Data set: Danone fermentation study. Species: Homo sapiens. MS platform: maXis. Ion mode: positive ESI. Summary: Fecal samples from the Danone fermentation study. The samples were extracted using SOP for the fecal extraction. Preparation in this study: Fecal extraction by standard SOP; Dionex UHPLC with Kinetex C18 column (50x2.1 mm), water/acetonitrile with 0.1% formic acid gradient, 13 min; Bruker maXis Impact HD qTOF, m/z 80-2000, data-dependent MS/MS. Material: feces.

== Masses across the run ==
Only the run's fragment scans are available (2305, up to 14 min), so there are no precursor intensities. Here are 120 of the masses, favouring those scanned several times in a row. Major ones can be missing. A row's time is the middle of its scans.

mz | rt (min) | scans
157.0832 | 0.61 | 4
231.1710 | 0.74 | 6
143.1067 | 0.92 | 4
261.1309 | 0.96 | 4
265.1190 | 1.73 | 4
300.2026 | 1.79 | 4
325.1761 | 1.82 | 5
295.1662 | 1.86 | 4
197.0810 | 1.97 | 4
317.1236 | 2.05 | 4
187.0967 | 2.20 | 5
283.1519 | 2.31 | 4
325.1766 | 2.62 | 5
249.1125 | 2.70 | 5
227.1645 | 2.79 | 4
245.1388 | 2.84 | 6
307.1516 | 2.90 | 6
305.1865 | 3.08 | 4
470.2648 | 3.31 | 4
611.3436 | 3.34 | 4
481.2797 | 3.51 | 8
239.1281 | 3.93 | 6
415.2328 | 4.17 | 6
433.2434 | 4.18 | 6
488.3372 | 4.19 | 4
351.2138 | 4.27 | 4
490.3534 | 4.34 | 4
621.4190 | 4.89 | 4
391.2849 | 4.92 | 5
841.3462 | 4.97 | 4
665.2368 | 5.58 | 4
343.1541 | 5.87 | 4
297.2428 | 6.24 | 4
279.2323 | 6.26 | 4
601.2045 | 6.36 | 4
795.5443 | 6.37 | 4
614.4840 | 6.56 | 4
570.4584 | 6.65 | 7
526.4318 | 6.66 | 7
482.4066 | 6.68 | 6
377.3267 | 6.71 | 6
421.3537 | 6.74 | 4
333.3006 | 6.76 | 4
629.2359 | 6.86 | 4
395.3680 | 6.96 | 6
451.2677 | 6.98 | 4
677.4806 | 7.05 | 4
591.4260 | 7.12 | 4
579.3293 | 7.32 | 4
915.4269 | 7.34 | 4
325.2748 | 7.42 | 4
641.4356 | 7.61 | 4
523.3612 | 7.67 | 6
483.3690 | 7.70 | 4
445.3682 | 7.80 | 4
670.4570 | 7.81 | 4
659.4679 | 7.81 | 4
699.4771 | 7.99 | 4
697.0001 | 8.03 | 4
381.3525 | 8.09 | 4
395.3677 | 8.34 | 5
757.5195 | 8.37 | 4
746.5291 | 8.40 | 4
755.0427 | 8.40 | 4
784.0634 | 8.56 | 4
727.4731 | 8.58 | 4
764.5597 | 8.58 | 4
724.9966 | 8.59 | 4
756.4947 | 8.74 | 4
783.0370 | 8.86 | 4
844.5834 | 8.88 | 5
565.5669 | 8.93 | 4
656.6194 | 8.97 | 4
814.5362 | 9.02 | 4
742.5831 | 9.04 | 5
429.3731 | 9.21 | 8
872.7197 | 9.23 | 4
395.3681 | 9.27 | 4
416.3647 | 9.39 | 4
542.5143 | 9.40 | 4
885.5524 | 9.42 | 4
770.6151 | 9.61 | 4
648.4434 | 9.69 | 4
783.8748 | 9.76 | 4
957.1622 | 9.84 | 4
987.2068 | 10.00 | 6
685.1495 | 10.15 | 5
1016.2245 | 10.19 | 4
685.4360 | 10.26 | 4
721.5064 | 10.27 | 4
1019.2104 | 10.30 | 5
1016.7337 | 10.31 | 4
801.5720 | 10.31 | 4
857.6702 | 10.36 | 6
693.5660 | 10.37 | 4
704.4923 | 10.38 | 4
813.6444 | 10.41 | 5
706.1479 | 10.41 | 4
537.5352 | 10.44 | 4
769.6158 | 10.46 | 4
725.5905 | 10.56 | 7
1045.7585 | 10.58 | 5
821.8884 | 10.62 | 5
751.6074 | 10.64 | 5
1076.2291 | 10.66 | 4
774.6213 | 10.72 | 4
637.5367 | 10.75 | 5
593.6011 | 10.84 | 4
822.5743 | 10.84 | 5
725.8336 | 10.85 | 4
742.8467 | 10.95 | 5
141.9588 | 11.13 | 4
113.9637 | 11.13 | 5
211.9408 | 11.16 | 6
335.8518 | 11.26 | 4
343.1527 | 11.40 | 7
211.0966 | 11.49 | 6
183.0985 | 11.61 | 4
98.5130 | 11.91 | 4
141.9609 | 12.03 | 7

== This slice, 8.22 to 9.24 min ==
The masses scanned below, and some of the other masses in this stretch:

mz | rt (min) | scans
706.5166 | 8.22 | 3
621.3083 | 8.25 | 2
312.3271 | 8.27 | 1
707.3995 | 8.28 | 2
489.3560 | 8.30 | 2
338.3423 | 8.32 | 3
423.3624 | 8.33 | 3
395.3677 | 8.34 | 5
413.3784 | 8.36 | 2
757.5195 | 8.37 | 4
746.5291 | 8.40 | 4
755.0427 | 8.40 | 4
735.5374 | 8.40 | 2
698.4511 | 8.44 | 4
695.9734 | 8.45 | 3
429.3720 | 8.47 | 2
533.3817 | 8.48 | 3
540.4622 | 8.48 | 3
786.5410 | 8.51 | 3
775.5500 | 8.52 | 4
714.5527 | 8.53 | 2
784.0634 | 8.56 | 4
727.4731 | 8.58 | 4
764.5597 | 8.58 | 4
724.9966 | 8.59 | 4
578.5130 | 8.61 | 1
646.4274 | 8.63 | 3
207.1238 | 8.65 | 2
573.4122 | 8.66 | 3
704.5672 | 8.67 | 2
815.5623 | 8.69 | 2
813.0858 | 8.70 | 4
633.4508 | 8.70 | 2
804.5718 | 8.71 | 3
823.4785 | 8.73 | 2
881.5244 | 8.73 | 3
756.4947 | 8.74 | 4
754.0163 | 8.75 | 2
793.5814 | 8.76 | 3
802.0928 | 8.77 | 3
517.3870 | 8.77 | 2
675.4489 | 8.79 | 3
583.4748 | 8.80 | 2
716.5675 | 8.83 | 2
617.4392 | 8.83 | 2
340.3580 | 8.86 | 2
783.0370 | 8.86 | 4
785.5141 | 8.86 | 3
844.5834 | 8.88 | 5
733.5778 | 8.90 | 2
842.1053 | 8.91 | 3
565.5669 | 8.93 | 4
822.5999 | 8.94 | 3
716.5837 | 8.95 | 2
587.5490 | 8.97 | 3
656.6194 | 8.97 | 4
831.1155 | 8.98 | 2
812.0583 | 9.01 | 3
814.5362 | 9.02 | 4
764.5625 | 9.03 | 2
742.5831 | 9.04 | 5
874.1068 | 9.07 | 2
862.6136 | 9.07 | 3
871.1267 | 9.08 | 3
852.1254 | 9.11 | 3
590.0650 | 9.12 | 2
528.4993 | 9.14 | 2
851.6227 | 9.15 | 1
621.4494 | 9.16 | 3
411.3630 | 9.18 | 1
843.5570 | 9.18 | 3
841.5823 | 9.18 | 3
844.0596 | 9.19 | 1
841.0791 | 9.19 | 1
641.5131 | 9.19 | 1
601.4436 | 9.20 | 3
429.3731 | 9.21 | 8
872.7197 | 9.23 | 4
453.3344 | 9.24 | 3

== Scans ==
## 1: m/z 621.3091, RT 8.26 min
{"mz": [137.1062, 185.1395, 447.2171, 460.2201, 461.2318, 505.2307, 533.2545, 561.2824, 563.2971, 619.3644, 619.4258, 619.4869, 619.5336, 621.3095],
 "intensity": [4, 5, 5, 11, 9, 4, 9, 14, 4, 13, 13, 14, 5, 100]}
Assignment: Tentative composition C37H41N4O5+. This scan alone may not settle the call.

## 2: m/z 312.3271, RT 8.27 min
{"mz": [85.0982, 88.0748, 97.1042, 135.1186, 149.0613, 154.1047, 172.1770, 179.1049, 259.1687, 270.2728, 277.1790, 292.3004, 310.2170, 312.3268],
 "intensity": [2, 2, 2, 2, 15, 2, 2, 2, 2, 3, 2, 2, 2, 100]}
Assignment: Tentative composition C20H42NO+. This scan alone may not settle the call.

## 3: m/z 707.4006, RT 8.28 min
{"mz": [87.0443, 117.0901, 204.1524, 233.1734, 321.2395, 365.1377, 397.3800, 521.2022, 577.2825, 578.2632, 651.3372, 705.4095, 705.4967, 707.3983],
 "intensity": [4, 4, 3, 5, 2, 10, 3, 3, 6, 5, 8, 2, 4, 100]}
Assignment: Precursor loses C4H8 to 651.3372. By mass alone: 87.0443 C4H7O2+.

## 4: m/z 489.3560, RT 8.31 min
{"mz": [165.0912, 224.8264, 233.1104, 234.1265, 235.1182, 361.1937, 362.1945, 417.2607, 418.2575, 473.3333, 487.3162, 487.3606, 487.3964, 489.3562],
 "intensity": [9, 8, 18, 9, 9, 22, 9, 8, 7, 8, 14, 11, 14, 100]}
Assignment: Tentative composition C30H49O5+. This scan alone may not settle the call.

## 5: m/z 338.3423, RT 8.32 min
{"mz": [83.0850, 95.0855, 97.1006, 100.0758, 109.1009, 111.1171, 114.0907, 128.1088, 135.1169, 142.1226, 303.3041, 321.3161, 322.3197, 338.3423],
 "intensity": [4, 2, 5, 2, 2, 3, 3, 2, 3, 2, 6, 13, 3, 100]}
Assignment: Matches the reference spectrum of FA 22:1 amide: C22H43NO, ion [M+H]+. Double-bond position and branching are not determined.
Peaks: 83.0850 = C6H11+; 95.0855 = C7H11+; 97.1006 = C7H13+; 100.0758 = C5H10NO+; 109.1009 = C8H13+; 111.1171 = C8H15+; 114.0907 = C6H12NO+; 135.1169 = C10H15+; 142.1226 = C8H16NO+; 303.3041 = C22H39+ (loss of H2O + NH3); 321.3161 = C22H41O+ (loss of NH3); 338.3423 = C22H44NO+ (precursor)

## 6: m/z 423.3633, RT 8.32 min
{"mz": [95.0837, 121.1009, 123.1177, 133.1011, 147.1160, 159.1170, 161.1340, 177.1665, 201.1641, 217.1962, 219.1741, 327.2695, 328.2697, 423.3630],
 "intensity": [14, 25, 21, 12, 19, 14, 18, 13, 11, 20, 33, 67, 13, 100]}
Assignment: Ion C30H47O+, likely [M+H]+ of C30H46O; structure open.
Peaks: 121.1009 = C9H13+; 123.1177 = C9H15+; 133.1011 = C10H13+; 159.1170 = C12H15+; 201.1641 = C15H21+; 217.1962 = C16H25+; 219.1741 = C15H23O+; 327.2695 = C23H35O+ (loss of C7H12); 423.3630 = C30H47O+ (precursor)

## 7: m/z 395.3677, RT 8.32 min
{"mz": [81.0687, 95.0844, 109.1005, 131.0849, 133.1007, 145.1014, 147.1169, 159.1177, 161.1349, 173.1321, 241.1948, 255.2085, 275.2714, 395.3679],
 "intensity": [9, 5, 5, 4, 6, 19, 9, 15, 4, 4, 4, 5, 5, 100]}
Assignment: Tentative composition C29H47+.
Peaks: 109.1005 = C8H13+; 131.0849 = C10H11+; 133.1007 = C10H13+; 145.1014 = C11H13+; 147.1169 = C11H15+; 159.1177 = C12H15+; 173.1321 = C13H17+; 241.1948 = C18H25+; 395.3679 = C29H47+ (precursor)
Chance of each structure: 0.19 Ikshusterol, CCC(CCC(C)C1CCC2C3C(O)C=C4CC(O)CCC4(C)C3CCC12C)C(C)C as [M+H-2H2O]+; 0.04 Stigmast-4-ene-3,6-diol, CCC(CCC(C)C1CCC2C3CC(O)C4=CC(O)CCC4(C)C3CCC12C)C(C)C as [M+H-2H2O]+; 0.04 CCC(CCC(C)C1CCC2C3C=CC4=CC=CCC4(C)C3CCC12C)C(C)C as [M+H]+; 0.73 none of these

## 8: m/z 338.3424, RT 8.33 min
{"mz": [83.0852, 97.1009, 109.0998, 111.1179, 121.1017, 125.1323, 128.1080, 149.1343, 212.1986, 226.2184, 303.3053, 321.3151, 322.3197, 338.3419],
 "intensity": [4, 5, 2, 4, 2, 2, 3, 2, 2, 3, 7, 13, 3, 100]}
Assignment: A weak lead: FA 22:1 amide, C22H43NO, [M+H]+.
Peaks: 83.0852 = C6H11+; 97.1009 = C7H13+; 111.1179 = C8H15+; 121.1017 = C9H13+; 125.1323 = C9H17+; 128.1080 = C7H14NO+; 303.3053 = C22H39+ (loss of H2O + NH3); 321.3151 = C22H41O+ (loss of NH3); 338.3419 = C22H44NO+ (precursor)

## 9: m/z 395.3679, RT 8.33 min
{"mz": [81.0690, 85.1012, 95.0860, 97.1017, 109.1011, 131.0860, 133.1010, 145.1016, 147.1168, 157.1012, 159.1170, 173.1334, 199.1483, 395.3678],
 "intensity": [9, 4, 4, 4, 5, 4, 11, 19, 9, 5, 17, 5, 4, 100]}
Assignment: Tentative composition C29H47+.
Peaks: 81.0690 = C6H9+; 85.1012 = C6H13+; 95.0860 = C7H11+; 97.1017 = C7H13+; 109.1011 = C8H13+; 131.0860 = C10H11+; 133.1010 = C10H13+; 145.1016 = C11H13+; 147.1168 = C11H15+; 157.1012 = C12H13+; 159.1170 = C12H15+; 173.1334 = C13H17+; 199.1483 = C15H19+; 395.3678 = C29H47+ (precursor)
Chance of each structure: 0.19 Ikshusterol, CCC(CCC(C)C1CCC2C3C(O)C=C4CC(O)CCC4(C)C3CCC12C)C(C)C as [M+H-2H2O]+; 0.04 Stigmast-4-ene-3,6-diol, CCC(CCC(C)C1CCC2C3CC(O)C4=CC(O)CCC4(C)C3CCC12C)C(C)C as [M+H-2H2O]+; 0.04 CCC(CCC(C)C1CCC2C3C=CC4=CC=CCC4(C)C3CCC12C)C(C)C as [M+H]+; 0.73 none of these

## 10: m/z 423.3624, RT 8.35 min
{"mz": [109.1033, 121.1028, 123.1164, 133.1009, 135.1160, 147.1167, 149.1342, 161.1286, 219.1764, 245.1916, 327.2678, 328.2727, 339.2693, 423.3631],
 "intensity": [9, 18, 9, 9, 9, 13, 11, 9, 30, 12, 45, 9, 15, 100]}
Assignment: Ion C30H47O+, likely [M+H]+ of C30H46O; structure open.

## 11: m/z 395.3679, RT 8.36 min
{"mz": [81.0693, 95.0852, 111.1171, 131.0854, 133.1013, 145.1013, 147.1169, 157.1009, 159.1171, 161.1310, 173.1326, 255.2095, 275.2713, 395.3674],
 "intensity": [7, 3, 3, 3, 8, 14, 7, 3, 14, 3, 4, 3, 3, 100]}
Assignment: Tentative composition C29H47+.
Peaks: 81.0693 = C6H9+; 95.0852 = C7H11+; 111.1171 = C8H15+; 131.0854 = C10H11+; 133.1013 = C10H13+; 145.1013 = C11H13+; 147.1169 = C11H15+; 157.1009 = C12H13+; 159.1171 = C12H15+; 173.1326 = C13H17+; 395.3674 = C29H47+ (precursor)
Chance of each structure: 0.19 Ikshusterol, CCC(CCC(C)C1CCC2C3C(O)C=C4CC(O)CCC4(C)C3CCC12C)C(C)C as [M+H-2H2O]+; 0.04 Stigmast-4-ene-3,6-diol, CCC(CCC(C)C1CCC2C3CC(O)C4=CC(O)CCC4(C)C3CCC12C)C(C)C as [M+H-2H2O]+; 0.04 CCC(CCC(C)C1CCC2C3C=CC4=CC=CCC4(C)C3CCC12C)C(C)C as [M+H]+; 0.73 none of these

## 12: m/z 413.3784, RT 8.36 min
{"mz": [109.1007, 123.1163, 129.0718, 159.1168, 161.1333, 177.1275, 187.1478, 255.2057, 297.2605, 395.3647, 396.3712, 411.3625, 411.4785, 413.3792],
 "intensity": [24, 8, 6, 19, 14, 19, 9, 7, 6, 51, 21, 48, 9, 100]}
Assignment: Ion formula C29H49O+; adduct and structure open.

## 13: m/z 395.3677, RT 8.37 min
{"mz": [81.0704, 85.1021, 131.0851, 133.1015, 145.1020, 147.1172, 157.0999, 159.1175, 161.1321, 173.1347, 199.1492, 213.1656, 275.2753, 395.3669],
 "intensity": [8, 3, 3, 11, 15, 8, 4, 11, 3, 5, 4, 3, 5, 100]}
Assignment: Tentative composition C29H47+.
Peaks: 81.0704 = C6H9+; 85.1021 = C6H13+; 131.0851 = C10H11+; 133.1015 = C10H13+; 145.1020 = C11H13+; 147.1172 = C11H15+; 159.1175 = C12H15+; 161.1321 = C12H17+; 199.1492 = C15H19+; 275.2753 = C20H35+; 395.3669 = C29H47+ (precursor)
Chance of each structure: 0.19 Ikshusterol, CCC(CCC(C)C1CCC2C3C(O)C=C4CC(O)CCC4(C)C3CCC12C)C(C)C as [M+H-2H2O]+; 0.04 Stigmast-4-ene-3,6-diol, CCC(CCC(C)C1CCC2C3CC(O)C4=CC(O)CCC4(C)C3CCC12C)C(C)C as [M+H-2H2O]+; 0.04 CCC(CCC(C)C1CCC2C3C=CC4=CC=CCC4(C)C3CCC12C)C(C)C as [M+H]+; 0.73 none of these

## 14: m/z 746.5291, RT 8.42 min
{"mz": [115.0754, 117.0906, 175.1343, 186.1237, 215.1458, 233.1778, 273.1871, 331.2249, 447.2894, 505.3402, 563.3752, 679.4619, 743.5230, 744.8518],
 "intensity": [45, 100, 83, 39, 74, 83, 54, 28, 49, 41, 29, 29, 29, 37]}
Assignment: No confident match or formula.

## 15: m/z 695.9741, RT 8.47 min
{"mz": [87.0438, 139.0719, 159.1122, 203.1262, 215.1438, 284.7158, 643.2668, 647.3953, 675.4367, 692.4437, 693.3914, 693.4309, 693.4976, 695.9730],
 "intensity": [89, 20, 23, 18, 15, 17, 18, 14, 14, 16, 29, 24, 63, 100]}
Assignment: By mass alone: 87.0438 C4H7O2+.

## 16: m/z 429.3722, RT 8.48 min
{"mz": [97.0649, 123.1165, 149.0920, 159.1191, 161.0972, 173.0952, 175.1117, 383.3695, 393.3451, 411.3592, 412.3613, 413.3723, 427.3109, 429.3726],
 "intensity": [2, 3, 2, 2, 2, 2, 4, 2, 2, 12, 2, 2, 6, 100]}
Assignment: Tentative composition C29H49O2+.

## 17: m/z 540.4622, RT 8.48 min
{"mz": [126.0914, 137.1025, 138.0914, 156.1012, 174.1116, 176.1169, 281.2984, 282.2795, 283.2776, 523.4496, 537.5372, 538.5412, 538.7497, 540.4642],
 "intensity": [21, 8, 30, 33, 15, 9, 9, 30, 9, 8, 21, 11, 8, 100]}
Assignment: A weak lead: Cer 32:2;O4, C32H61NO5, [M+H]+.

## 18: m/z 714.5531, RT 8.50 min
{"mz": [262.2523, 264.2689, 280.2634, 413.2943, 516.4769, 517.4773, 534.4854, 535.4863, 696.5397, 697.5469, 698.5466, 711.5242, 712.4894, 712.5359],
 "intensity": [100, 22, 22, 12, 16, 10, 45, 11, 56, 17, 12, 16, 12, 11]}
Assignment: A weak lead: HexCer 34:2;O3, C40H75NO9, [M+H]+.
Peaks: 262.2523 = C18H32N+; 264.2689 = C18H34N+; 280.2634 = C18H34NO+; 516.4769 = C34H62NO2+; 517.4773 = C38H61+; 696.5397 = C40H74NO8+ (loss of H2O); 697.5469 = C40H75NO8+•

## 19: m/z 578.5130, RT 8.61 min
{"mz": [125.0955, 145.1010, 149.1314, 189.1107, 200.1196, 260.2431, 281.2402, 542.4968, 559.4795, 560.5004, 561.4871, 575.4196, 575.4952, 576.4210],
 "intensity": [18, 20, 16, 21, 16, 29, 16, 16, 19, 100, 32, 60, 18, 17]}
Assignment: Tentative composition C36H68NO4+.

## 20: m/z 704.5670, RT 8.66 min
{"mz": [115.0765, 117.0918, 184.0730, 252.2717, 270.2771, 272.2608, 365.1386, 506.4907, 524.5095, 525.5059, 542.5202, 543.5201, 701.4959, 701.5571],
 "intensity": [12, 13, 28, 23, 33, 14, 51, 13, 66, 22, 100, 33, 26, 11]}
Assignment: Tentative composition C39H78NO9+.

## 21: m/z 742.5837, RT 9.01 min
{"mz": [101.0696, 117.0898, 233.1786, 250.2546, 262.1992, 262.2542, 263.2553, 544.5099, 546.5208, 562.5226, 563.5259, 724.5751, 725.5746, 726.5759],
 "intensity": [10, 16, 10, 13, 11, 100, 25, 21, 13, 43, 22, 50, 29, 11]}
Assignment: Ion C42H80NO9+, likely [M+H]+ of C42H79NO9; structure open.
Peaks: 233.1786 = C15H23NO+•; 250.2546 = C17H32N+; 262.2542 = C18H32N+; 544.5099 = C36H66NO2+; 562.5226 = C36H68NO3+; 724.5751 = C42H78NO8+ (loss of H2O)

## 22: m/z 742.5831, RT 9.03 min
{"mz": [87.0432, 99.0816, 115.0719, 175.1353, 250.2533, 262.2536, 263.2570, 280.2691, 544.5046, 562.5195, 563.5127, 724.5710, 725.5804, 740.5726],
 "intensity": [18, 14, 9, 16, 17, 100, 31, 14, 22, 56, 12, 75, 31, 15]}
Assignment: Ion C42H80NO9+, likely [M+H]+ of C42H79NO9; structure open.
Peaks: 87.0432 = C4H7O2+; 99.0816 = C6H11O+; 175.1353 = C12H17N+•; 250.2533 = C17H32N+; 262.2536 = C18H32N+; 562.5195 = C36H68NO3+; 724.5710 = C42H78NO8+ (loss of H2O); 725.5804 = C42H79NO8+•

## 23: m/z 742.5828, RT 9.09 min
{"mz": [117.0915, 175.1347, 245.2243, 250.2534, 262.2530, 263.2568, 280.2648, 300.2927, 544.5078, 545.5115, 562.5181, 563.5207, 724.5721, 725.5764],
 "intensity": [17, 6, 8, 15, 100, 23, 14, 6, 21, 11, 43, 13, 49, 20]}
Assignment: Ion C42H80NO9+, likely [M+H]+ of C42H79NO9; structure open.
Peaks: 117.0915 = C6H13O2+; 250.2534 = C17H32N+; 262.2530 = C18H32N+; 280.2648 = C18H34NO+; 544.5078 = C36H66NO2+; 562.5181 = C36H68NO3+; 724.5721 = C42H78NO8+ (loss of H2O)

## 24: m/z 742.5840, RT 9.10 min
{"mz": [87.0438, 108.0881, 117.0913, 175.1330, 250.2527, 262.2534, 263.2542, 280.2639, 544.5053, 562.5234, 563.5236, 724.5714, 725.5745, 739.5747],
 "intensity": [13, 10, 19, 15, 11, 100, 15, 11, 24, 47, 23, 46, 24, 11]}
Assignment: Ion C42H80NO9+, likely [M+H]+ of C42H79NO9; structure open. Class: Sphingolipids.
Peaks: 87.0438 = C4H7O2+; 117.0913 = C6H13O2+; 175.1330 = C9H19O3+; 250.2527 = C17H32N+; 262.2534 = C18H32N+; 280.2639 = C18H34NO+; 562.5234 = C36H68NO3+; 724.5714 = C42H78NO8+ (loss of H2O)

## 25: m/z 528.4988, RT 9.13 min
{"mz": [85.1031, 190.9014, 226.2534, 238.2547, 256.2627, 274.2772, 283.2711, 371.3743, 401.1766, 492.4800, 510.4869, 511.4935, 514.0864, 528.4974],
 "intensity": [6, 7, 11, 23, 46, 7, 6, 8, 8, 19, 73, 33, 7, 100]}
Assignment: Likely the lipid Cer 32:0;O3 (C32H65NO4, [M+H]+).
Peaks: 226.2534 = C15H32N+; 238.2547 = C16H32N+; 256.2627 = C16H34NO+; 492.4800 = C32H62NO2+ (loss of 2 H2O); 510.4869 = C32H64NO3+ (loss of H2O); 528.4974 = C32H66NO4+ (precursor)

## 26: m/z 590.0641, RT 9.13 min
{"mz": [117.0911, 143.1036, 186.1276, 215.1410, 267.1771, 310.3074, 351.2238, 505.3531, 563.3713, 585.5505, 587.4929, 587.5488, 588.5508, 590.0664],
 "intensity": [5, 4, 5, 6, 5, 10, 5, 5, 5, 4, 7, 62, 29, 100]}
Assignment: Likely inorganic or metal-containing ion.

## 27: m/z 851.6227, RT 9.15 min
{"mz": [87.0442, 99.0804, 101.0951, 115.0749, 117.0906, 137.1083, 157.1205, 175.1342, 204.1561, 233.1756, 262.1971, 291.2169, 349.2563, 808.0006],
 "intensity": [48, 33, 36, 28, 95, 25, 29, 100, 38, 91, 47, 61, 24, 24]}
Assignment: By mass alone: 137.1083 C8H13N2+, 87.0442 C4H7O2+.

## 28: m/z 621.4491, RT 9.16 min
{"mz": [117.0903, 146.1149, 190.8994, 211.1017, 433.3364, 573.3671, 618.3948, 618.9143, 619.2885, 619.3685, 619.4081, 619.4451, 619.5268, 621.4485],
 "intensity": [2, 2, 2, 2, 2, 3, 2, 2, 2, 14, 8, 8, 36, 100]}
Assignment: Tentative composition C38H62NaO5+. Another ion of the same compound would help confirm this.

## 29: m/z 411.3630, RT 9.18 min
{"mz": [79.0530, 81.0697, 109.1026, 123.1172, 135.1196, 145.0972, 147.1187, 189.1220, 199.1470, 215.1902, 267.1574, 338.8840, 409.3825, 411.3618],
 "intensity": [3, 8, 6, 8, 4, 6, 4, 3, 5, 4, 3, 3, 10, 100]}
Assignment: Ion formula C29H47O+; adduct and structure open. This scan alone may not settle the call.

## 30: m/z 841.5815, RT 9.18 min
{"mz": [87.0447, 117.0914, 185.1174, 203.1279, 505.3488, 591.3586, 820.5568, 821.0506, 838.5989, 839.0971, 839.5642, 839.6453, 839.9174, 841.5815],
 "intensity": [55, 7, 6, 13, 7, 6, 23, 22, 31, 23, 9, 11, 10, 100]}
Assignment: By mass alone: 117.0914 C6H13O2+, 87.0447 C4H7O2+.

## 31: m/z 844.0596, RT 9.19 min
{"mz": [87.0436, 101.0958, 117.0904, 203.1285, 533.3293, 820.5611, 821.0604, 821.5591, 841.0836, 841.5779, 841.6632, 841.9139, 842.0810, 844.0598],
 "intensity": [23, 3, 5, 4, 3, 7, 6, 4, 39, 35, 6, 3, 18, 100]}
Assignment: By mass alone: 87.0436 C4H7O2+.

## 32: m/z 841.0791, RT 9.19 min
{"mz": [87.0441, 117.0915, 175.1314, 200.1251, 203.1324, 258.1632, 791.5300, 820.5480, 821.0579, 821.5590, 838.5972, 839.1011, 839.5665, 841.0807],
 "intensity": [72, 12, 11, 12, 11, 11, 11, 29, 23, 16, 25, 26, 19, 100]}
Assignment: By mass alone: 117.0915 C6H13O2+, 87.0441 C4H7O2+.

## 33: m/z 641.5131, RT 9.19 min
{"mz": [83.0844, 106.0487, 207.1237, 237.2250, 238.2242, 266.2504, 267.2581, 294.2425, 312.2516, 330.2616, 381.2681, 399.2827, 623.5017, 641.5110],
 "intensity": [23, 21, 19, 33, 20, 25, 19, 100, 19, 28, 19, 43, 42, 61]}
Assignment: Tentative composition C36H69N2O7+. This scan alone may not settle the call.

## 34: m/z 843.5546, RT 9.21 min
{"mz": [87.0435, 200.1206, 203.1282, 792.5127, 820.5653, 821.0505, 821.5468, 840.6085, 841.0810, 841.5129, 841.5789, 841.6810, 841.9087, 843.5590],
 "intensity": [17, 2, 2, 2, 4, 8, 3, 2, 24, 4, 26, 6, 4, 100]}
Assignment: By mass alone: 87.0435 C4H7O2+.

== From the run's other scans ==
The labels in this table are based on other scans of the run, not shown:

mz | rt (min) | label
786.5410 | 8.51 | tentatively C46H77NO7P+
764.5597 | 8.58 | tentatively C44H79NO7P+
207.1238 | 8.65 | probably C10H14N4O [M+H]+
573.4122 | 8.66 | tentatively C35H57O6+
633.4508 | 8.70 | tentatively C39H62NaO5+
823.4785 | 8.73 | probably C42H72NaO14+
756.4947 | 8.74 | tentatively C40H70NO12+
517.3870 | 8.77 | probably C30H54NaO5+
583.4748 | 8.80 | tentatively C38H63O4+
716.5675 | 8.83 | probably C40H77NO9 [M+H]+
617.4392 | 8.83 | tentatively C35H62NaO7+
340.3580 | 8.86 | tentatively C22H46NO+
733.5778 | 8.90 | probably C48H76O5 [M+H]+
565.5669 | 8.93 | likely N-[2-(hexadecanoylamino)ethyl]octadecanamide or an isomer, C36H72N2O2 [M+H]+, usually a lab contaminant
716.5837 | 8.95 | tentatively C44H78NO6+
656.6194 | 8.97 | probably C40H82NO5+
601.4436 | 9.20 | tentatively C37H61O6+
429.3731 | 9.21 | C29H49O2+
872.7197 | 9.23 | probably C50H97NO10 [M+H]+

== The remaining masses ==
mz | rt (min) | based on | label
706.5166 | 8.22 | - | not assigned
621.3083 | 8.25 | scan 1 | tentatively C37H41N4O5+
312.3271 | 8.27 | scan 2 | tentatively C20H42NO+
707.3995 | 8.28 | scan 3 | not assigned
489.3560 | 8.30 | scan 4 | tentatively C30H49O5+
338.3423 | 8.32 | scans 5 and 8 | putatively FA 22:1 amide, C22H43NO [M+H]+, usually a lab contaminant
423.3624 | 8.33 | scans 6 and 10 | probably C30H46O [M+H]+
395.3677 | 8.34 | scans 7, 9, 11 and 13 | tentatively C29H47+
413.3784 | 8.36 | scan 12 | probably C29H49O+
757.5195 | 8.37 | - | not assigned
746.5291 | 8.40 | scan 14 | not assigned
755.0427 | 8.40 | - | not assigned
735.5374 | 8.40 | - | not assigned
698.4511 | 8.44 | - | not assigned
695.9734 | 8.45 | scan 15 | not assigned
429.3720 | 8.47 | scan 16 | tentatively C29H49O2+
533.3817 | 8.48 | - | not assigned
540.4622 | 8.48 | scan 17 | tentatively Cer 32:2;O4, C32H61NO5 [M+H]+
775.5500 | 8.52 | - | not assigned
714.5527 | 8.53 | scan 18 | tentatively HexCer 34:2;O3, C40H75NO9 [M+H]+
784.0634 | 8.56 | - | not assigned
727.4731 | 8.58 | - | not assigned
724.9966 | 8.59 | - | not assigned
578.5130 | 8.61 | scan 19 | tentatively C36H68NO4+
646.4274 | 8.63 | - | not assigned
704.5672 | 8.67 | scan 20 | tentatively C39H78NO9+
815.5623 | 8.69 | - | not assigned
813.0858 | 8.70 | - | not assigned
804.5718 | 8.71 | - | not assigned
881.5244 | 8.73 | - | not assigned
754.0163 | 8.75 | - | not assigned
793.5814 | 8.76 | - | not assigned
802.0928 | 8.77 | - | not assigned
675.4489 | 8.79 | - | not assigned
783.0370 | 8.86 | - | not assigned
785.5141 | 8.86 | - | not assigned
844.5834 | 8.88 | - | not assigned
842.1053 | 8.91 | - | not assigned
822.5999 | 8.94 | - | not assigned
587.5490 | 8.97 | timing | probably [M+Na]+ of the molecule that gives 565.5669 (likely N-[2-(hexadecanoylamino)ethyl]octadecanamide or an isomer), usually a lab contaminant
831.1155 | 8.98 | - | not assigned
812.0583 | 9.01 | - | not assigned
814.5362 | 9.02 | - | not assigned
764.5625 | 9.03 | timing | probably [M+Na]+ of the molecule that gives 742.5831 (C42H79NO9)
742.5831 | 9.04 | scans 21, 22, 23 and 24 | probably C42H79NO9 [M+H]+
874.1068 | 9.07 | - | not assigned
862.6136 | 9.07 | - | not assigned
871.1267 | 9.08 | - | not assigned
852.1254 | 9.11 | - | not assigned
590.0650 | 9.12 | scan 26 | probably an inorganic or metal-containing ion
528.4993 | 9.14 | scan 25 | likely Cer 32:0;O3, C32H65NO4 [M+H]+
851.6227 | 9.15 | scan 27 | not assigned
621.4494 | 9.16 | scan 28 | tentatively C38H62NaO5+
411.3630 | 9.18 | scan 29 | probably C29H47O+
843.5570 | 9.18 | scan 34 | not assigned
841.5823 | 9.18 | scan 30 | not assigned
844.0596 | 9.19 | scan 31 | not assigned
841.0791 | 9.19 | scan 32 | not assigned
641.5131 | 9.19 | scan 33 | tentatively C36H69N2O7+
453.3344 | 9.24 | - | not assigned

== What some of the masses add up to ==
- At 8.93 min, 2 masses probably come from one molecule, likely N-[2-(hexadecanoylamino)ethyl]octadecanamide or an isomer (C36H72N2O2), usually a lab contaminant: 565.5669 [M+H]+ and 587.5490 [M+Na]+.
- At 9.04 min, 2 masses probably come from one molecule, C42H79NO9: 742.5831 [M+H]+ and 764.5625 [M+Na]+.